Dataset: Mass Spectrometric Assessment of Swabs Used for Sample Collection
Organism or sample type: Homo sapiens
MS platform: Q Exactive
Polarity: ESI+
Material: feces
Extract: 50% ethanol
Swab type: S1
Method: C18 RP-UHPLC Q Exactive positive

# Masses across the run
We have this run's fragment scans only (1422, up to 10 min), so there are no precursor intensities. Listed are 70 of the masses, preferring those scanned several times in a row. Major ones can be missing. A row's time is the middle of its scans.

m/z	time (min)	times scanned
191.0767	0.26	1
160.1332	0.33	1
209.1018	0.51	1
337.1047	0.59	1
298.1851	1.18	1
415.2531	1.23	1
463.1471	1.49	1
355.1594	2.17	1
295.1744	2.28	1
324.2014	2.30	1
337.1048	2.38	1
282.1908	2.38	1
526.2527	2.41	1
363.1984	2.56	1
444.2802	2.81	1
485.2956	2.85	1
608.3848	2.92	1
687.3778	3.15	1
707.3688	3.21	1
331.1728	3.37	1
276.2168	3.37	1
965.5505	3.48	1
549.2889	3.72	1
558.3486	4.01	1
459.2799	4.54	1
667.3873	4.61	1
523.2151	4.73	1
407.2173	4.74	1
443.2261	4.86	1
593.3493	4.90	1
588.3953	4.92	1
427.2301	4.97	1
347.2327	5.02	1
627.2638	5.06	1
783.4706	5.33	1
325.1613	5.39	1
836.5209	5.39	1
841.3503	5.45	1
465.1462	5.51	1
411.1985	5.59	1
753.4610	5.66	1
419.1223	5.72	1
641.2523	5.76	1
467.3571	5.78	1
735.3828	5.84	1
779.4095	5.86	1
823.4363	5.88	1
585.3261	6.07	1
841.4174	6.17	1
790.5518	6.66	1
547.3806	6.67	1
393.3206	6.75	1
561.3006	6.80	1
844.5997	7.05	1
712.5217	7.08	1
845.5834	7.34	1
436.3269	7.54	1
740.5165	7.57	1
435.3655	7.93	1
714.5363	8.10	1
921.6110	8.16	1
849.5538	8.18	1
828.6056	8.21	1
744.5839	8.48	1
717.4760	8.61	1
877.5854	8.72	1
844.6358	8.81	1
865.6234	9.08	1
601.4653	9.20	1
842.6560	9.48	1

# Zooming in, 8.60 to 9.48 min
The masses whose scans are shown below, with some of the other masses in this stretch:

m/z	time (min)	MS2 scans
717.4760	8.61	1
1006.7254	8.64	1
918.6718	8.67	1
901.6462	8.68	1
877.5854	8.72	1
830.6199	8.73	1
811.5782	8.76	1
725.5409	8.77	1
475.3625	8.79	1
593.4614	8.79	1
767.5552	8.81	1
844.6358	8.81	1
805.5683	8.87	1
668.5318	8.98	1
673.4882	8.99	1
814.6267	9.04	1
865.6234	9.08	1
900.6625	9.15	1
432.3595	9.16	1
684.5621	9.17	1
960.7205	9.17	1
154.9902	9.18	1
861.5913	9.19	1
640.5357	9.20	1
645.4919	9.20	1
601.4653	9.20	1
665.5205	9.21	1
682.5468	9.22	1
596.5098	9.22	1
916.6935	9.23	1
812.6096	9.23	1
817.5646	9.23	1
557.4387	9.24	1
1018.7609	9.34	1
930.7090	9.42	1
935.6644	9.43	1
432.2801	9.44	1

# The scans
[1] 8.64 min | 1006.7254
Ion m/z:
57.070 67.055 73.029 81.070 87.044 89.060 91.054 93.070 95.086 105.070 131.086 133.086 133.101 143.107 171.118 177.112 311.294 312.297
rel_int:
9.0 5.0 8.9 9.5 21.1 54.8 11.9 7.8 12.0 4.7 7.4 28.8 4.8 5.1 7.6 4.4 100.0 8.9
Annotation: C50H104NO18+; most likely C50H100O18 as [M+NH4]+. No structure assigned. Estimated probability 0.89.
Structure candidates for C50H100O18 [M+NH4]+, most likely first:
0.16 CCCCCCCCCCCCCCCCCC(=O)OCCOCCOCCOCCOCCOCCOCCOCCOCCOCCOCCOCCOCCOCCOCCOCCO (in silico)
0.84 not listed
Peak assignments:
311.294 = C20H39O2+
171.118 = C13H15+
143.107 = C8H15O2+
131.086 = C10H11+
105.070 = C8H9+
95.086 = C7H11+
93.070 = C7H9+
91.054 = C7H7+
89.060 = C4H9O2+
87.044 = C4H7O2+
81.070 = C6H9+
73.029 = C3H5O2+
67.055 = C5H7+
57.070 = C4H9+

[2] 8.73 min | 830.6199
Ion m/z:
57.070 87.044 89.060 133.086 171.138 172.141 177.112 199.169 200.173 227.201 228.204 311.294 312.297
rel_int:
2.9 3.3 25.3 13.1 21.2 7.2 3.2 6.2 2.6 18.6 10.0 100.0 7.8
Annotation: C42H88NO14+; most likely C42H84O14 as [M+NH4]+. No structure assigned. Estimated probability 0.94. Class: Fatty Acyls.
Structure candidates for C42H84O14 [M+NH4]+, most likely first:
0.49 CCCCCCCCCCCCCCCCCC(=O)OCCOCCOCCOCCOCCOCCOCCOCCOCCOCCOCCOCCO
0.03 CC(CCC(C(=O)OCCOCCOCCOCCOCCOCCOCCOCCOCCOCCOCCOCCO)C(C)CC(C)(C)C)CC(C)(C)C
0.48 not listed
Peak assignments:
311.294 = C20H39O2+
227.201 = C14H27O2+
199.169 = C12H23O2+
171.138 = C10H19O2+
89.060 = C4H9O2+

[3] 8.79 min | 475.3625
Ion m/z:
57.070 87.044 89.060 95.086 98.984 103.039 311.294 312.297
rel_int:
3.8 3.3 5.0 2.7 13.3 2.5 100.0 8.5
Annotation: Likely 2-[2-[2-(2-octadecanoyloxyethoxy)ethoxy]ethoxy]acetic acid, CCCCCCCCCCCCCCCCCC(=O)OCCOCCOCCOCC(=O)O or a close isomer (C26H50O7, [M+H]+). Estimated probability 0.78. Class: Carboxylic acids and derivatives.
Peak assignments:
311.294 = C20H39O2+

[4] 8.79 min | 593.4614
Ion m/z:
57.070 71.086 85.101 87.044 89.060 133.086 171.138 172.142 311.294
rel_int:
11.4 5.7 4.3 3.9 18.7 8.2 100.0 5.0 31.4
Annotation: The ion is C32H65O9+. Estimated probability 0.99.
Peak assignments:
311.294 = C20H39O2+
171.138 = C10H19O2+
85.101 = C6H13+
71.086 = C5H11+
57.070 = C4H9+

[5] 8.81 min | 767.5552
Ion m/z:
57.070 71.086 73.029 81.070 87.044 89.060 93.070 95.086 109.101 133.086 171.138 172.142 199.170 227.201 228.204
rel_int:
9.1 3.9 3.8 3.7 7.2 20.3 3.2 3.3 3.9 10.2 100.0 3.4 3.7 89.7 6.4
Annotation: Fragments with one fitting formula: 171.138 C10H19O2+, 89.060 C4H9O2+, 87.044 C4H7O2+, 57.070 C4H9+. Commonly read as 89.060 (polyethylene glycol unit), though other structures fit.

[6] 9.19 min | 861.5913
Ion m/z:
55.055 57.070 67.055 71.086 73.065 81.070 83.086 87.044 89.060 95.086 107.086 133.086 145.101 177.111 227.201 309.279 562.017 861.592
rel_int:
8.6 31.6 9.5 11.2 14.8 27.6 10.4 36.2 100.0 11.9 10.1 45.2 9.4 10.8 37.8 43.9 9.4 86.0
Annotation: C44H86NaO14+; most likely C44H86O14 as [M+Na]+. No structure assigned. Another ion of the same compound would help confirm this. Estimated probability 0.92.
Peak assignments:
861.592 = precursor
309.279 = C20H37O2+
227.201 = C14H27O2+
145.101 = C11H13+
107.086 = C8H11+
95.086 = C7H11+
89.060 = C4H9O2+
87.044 = C4H7O2+
83.086 = C6H11+
81.070 = C6H9+
73.065 = C4H9O+
71.086 = C5H11+
67.055 = C5H7+
57.070 = C4H9+
55.055 = C4H7+

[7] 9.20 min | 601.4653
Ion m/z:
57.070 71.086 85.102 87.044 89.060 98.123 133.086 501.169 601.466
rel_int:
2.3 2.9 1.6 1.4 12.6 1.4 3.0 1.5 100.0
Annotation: C32H66NaO8+; most likely C32H66O8 as [M+Na]+. No structure assigned. Estimated probability 0.92. Class: Organooxygen compounds. Another ion of the same compound would help confirm this.
Peak assignments:
601.466 = precursor
87.044 = C4H7O2+
85.102 = C6H13+
71.086 = C5H11+
57.070 = C4H9+

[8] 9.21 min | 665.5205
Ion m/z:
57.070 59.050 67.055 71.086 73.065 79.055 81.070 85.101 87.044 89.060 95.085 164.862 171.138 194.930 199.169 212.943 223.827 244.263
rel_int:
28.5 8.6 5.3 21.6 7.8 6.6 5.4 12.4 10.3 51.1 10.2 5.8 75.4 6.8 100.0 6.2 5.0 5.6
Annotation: Ion formula probably C36H73O10+. A better scan would help confirm this. Estimated probability 0.68.
Structure candidates for C36H72O10 [M+H]+, most likely first:
0.10 CCCCCCCCCCCCCCCCCCCC(=O)OCCOCCOCCOCCOCCOCCOCCOCCO (in silico)
0.90 not listed
Peak assignments:
199.169 = C12H23O2+
171.138 = C10H19O2+
95.085 = C7H11+
87.044 = C4H7O2+
85.101 = C6H13+
81.070 = C6H9+
79.055 = C6H7+
73.065 = C4H9O+
71.086 = C5H11+
67.055 = C5H7+
59.050 = C3H7O+
57.070 = C4H9+

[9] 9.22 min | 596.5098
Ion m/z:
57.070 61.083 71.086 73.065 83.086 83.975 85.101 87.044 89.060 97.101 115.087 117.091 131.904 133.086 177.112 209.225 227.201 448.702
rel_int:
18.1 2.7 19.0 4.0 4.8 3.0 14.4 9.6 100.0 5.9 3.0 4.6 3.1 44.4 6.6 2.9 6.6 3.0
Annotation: Comes out with scan 7, and together they fit one molecule, C32H66O8, as [M+Na]+ there and [M+NH4]+ here. That would make the ion C32H70NO8+.
Structure candidates for C32H66O8 [M+NH4]+, most likely first:
0.51 CCCCCCCCCCCCCCCCCCOCCOCCOCCOCCOCCOCCOCCO
0.49 not listed
Peak assignments:
227.201 = C14H27O2+
117.091 = C6H13O2+
97.101 = C7H13+
87.044 = C4H7O2+
85.101 = C6H13+
83.086 = C6H11+
71.086 = C5H11+
57.070 = C4H9+

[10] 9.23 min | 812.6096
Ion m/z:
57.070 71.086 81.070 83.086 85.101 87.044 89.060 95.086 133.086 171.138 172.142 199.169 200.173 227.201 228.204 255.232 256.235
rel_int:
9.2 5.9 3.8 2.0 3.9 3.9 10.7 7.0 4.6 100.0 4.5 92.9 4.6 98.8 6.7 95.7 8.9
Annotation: C42H86NO13+; most likely C42H82O13 as [M+NH4]+. No structure assigned. Estimated probability 0.98.
Structure candidates for C42H82O13 [M+NH4]+, most likely first:
0.32 CCCCCCCCCCCC(=O)OCCOCCOCCOCCOCCOCCOCCOCCOCCOCCOC(=O)CCCCCCCCC
0.09 CCCCCCCCCCCCCC(=O)OCCOCCOCCOCCOCCOCCOCCOCCOCCOCCOC(=O)CCCCCCC (in silico)
0.59 not listed
Peak assignments:
255.232 = C16H31O2+
227.201 = C14H27O2+
199.169 = C12H23O2+
171.138 = C10H19O2+
95.086 = C7H11+
89.060 = C4H9O2+
71.086 = C5H11+
57.070 = C4H9+

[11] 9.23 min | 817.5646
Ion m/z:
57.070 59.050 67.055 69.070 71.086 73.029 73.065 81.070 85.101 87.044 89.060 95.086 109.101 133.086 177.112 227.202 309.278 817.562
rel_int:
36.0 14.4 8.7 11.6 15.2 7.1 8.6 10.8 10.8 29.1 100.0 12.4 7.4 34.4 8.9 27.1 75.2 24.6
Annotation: Comes out with scan 10, and the two masses fit one molecule, C42H82O13, as [M+NH4]+ there and [M+Na]+ here. That would make the ion C42H82NaO13+.
Peak assignments:
817.562 = precursor
309.278 = C20H37O2+
109.101 = C8H13+
95.086 = C7H11+
89.060 = C4H9O2+
87.044 = C4H7O2+
85.101 = C6H13+
81.070 = C6H9+
73.065 = C4H9O+
73.029 = C3H5O2+
71.086 = C5H11+
69.070 = C5H9+
67.055 = C5H7+
59.050 = C3H7O+
57.070 = C4H9+

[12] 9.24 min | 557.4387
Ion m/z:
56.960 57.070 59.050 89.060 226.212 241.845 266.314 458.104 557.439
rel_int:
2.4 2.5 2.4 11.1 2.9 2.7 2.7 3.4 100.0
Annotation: C30H62NaO7+; most likely C30H62O7 as [M+Na]+. No structure assigned. Estimated probability 0.92. Class: Organooxygen compounds. Another ion of the same compound would help confirm this.
Peak assignments:
557.439 = precursor
59.050 = C3H7O+
57.070 = C4H9+

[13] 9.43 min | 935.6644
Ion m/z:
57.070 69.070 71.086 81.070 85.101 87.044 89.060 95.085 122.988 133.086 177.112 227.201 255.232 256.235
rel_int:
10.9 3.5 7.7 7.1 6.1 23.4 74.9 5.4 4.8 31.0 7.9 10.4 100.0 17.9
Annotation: Fragments with one fitting formula: 95.085 C7H11+, 89.060 C4H9O2+, 87.044 C4H7O2+, 85.101 C6H13+, 81.070 C6H9+, 71.086 C5H11+, 57.070 C4H9+. Commonly read as 89.060 (polyethylene glycol unit), though other structures fit.

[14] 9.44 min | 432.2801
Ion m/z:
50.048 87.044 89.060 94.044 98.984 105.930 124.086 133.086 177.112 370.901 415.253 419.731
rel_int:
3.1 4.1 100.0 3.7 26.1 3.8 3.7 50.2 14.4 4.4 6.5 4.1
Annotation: [M+NH4]+ of C18H38O10, probably Nonaethylene glycol, OCCOCCOCCOCCOCCOCCOCCOCCOCCO. Estimated probability 0.85.
Structure candidates for C18H38O10 [M+NH4]+, most likely first:
0.85 Nonaethylene glycol, OCCOCCOCCOCCOCCOCCOCCOCCOCCO
0.15 not listed
Peak assignments:
415.253 = C18H39O10+ (NH3 lost)
89.060 = C4H9O2+ (*CCOCCO)
87.044 = C4H7O2+

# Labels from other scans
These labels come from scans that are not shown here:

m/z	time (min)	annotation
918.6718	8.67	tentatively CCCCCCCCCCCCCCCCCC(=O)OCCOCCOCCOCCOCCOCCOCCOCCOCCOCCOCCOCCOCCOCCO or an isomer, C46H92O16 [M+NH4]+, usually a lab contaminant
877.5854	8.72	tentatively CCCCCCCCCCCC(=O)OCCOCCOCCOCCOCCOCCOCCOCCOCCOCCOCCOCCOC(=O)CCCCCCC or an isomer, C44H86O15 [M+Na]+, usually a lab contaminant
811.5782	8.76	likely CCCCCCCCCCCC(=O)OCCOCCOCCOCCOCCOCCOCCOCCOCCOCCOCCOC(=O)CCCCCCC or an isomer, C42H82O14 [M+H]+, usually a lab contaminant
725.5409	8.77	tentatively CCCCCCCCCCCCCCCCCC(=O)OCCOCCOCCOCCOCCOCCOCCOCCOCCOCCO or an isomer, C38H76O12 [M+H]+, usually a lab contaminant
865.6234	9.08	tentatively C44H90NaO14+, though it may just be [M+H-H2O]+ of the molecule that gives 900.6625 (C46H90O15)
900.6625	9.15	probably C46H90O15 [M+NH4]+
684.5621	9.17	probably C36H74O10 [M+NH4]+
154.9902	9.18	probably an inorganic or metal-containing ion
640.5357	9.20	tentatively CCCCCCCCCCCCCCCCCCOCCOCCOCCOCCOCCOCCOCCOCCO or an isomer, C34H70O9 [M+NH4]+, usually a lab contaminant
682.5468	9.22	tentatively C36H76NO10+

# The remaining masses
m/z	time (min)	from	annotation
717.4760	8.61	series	likely a PEG-type polymer or detergent, one of a series 44.026 Da apart in neutral mass
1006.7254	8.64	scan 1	probably C50H100O18 [M+NH4]+
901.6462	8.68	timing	probably [M+H]+ of the molecule that gives 918.6718 (C46H92O16), usually a lab contaminant
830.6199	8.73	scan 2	probably C42H84O14 [M+NH4]+
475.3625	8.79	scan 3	likely 2-[2-[2-(2-octadecanoyloxyethoxy)ethoxy]ethoxy]acetic acid or an isomer, C26H50O7 [M+H]+, usually a lab contaminant
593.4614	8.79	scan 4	C32H65O9+
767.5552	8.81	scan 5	not assigned
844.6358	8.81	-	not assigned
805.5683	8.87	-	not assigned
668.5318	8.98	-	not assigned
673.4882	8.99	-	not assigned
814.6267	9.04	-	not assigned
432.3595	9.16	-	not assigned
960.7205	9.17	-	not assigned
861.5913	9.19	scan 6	probably C44H86O14 [M+Na]+
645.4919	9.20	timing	probably [M+Na]+ of the molecule that gives 640.5357 (tentatively CCCCCCCCCCCCCCCCCCOCCOCCOCCOCCOCCOCCOCCOCCO or an isomer), usually a lab contaminant
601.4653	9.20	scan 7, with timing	probably [M+Na]+ of the molecule that gives 596.5098 (C32H66O8)
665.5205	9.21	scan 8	tentatively C36H73O10+
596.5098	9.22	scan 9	probably C32H66O8 [M+NH4]+
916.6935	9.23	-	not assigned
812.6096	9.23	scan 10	probably C42H82O13 [M+NH4]+
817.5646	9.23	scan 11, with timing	probably [M+Na]+ of the molecule that gives 812.6096 (C42H82O13)
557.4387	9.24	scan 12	probably C30H62O7 [M+Na]+
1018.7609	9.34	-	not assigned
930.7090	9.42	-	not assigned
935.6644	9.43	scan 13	not assigned
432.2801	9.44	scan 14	likely Nonaethylene glycol, C18H38O10 [M+NH4]+, usually a lab contaminant

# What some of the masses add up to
- At 8.67 min, 2 masses probably come from one molecule, tentatively CCCCCCCCCCCCCCCCCC(=O)OCCOCCOCCOCCOCCOCCOCCOCCOCCOCCOCCOCCOCCOCCO or an isomer (C46H92O16), usually a lab contaminant: 918.6718 [M+NH4]+ and 901.6462 [M+H]+.
- At 9.20 min, 2 masses probably come from one molecule, tentatively CCCCCCCCCCCCCCCCCCOCCOCCOCCOCCOCCOCCOCCOCCO or an isomer (C34H70O9), usually a lab contaminant: 640.5357 [M+NH4]+ and 645.4919 [M+Na]+.
- At 9.22 min, 2 masses probably come from one molecule, C32H66O8: 596.5098 [M+NH4]+ and 601.4653 [M+Na]+.
- At 9.23 min, 2 masses probably come from one molecule, C42H82O13: 812.6096 [M+NH4]+ and 817.5646 [M+Na]+.